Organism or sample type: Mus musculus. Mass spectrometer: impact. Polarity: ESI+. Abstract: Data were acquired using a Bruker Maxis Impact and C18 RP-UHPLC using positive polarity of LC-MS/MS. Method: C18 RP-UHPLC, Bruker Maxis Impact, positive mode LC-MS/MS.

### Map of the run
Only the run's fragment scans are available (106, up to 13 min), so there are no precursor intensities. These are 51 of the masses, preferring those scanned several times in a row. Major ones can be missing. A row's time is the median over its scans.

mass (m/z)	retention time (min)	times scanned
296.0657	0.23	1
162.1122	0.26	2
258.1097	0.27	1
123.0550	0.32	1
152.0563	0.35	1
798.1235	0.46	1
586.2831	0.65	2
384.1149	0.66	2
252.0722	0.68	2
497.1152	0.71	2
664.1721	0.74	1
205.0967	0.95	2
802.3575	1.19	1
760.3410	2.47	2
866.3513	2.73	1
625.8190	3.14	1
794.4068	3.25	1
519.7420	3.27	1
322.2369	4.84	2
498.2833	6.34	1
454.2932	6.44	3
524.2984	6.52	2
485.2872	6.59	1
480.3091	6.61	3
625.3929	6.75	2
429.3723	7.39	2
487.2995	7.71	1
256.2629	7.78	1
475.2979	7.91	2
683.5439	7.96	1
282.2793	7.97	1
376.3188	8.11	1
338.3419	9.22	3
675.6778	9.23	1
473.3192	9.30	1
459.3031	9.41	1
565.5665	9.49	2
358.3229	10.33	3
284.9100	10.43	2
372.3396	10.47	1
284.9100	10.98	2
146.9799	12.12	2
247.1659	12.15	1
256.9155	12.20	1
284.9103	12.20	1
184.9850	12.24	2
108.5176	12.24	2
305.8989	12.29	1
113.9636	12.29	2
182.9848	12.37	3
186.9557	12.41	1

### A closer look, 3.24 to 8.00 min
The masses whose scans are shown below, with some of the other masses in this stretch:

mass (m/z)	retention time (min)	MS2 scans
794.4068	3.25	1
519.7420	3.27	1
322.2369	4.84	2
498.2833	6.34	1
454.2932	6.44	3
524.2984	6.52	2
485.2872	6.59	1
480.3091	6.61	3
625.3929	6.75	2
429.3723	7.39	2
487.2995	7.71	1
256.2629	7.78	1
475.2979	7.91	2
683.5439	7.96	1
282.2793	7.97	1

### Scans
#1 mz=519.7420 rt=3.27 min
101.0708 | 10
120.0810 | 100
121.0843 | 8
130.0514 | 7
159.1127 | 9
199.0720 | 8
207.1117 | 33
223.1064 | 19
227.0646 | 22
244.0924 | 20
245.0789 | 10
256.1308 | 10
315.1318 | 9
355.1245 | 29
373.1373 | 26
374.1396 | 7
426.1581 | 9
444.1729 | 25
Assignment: Low-mass fragments fit 120.0810 C8H10N+, 101.0708 C4H9N2O+. Formula: undetermined. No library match.

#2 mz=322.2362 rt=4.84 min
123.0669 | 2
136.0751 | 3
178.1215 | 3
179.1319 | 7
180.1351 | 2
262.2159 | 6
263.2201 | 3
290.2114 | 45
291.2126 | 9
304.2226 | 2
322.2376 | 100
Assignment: Tentatively methyl 12-(5-hydroxy-6-methyl-2-pyridinyl)dodecanoate, COC(=O)CCCCCCCCCCCc1ccc(O)c(C)n1 or a related isomer (C19H31NO3, [M+H]+).
Peak formulas, by exact mass: 136.0751 C8H10NO+; 178.1215 C11H16NO+; 262.2159 C17H28NO+ (loss of C2H4O2); 290.2114 C18H28NO2+ (loss of CH4O); 322.2376 precursor
Ranked candidates for C19H31NO3 [M+H]+: methyl 12-(5-hydroxy-6-methyl-2-pyridinyl)dodecanoate, COC(=O)CCCCCCCCCCCc1ccc(O)c(C)n1, p=0.27; not listed, p=0.73

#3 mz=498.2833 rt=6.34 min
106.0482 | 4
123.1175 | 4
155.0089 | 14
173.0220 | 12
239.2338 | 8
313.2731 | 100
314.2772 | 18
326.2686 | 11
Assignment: Likely the lipid LPS 16:0 (C22H44NO9P, [M+H]+).
Peak formulas, by exact mass: 123.1175 C9H15+; 313.2731 C19H37O3+; 326.2686 C19H36NO3+

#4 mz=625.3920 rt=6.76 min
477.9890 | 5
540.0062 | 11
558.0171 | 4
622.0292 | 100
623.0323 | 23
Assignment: Ion formula probably C34H57O10+. This spectrum alone may not be enough to confirm it. Some main peaks are unassigned, so the spectrum may be mixed.

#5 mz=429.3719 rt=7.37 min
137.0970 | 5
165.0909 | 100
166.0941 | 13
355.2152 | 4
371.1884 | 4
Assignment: Ion formula probably C29H49O2+. This spectrum alone may not be enough to confirm it.
Peak formulas, by exact mass: 165.0909 C10H13O2+
Ranked candidates for C29H48O2 [M+H]+: Cc1c(C)c2c(c(C)c1O)C=CC(C)(CCCC(C)CCCC(C)CCCC(C)C)O2, p=0.19; not listed, p=0.81

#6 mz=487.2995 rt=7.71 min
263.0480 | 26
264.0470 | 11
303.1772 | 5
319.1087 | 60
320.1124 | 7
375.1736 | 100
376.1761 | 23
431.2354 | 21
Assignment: Ion formula probably C29H44O4P+.

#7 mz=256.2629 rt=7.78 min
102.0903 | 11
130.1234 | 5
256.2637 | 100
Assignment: Ion formula C16H34NO+; adduct and structure open.
Peak formulas, by exact mass: 102.0903 C5H12NO+; 256.2637 precursor

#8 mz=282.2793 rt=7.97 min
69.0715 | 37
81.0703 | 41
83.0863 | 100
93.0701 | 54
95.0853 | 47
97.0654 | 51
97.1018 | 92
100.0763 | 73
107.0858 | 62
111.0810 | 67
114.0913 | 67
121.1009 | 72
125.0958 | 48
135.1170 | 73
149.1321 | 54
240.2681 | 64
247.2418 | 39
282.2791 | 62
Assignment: Tentatively the lipid FA 18:1 amide (C18H35NO, [M+H]+).
Peak formulas, by exact mass: 81.0703 C6H9+; 83.0863 C6H11+; 93.0701 C7H9+; 95.0853 C7H11+; 97.0654 C6H9O+; 97.1018 C7H13+; 100.0763 C5H10NO+; 107.0858 C8H11+; 111.0810 C7H11O+; 114.0913 C6H12NO+; 121.1009 C9H13+; 125.0958 C8H13O+; 135.1170 C10H15+; 149.1321 C11H17+; 240.2681 C16H34N+ (loss of C2H2O); 247.2418 C18H31+ (loss of H2O + NH3); 282.2791 precursor

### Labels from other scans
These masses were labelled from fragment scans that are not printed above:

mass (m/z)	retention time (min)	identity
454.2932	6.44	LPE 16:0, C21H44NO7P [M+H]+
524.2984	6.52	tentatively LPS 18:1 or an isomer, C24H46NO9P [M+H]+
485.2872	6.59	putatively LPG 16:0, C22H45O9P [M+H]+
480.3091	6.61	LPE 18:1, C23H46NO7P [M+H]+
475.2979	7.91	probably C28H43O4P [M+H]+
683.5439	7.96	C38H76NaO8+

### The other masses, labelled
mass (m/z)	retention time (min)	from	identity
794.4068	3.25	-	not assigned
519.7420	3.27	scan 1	not assigned
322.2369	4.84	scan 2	tentatively methyl 12-(5-hydroxy-6-methyl-2-pyridinyl)dodecanoate or an isomer, C19H31NO3 [M+H]+
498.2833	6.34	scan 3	likely LPS 16:0, C22H44NO9P [M+H]+
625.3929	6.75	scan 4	tentatively C34H57O10+ (the spectrum may be mixed)
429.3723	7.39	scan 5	tentatively C29H49O2+
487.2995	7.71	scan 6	tentatively C29H44O4P+
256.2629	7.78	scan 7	C16H34NO+
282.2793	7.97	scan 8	tentatively FA 18:1 amide, C18H35NO [M+H]+, usually a lab contaminant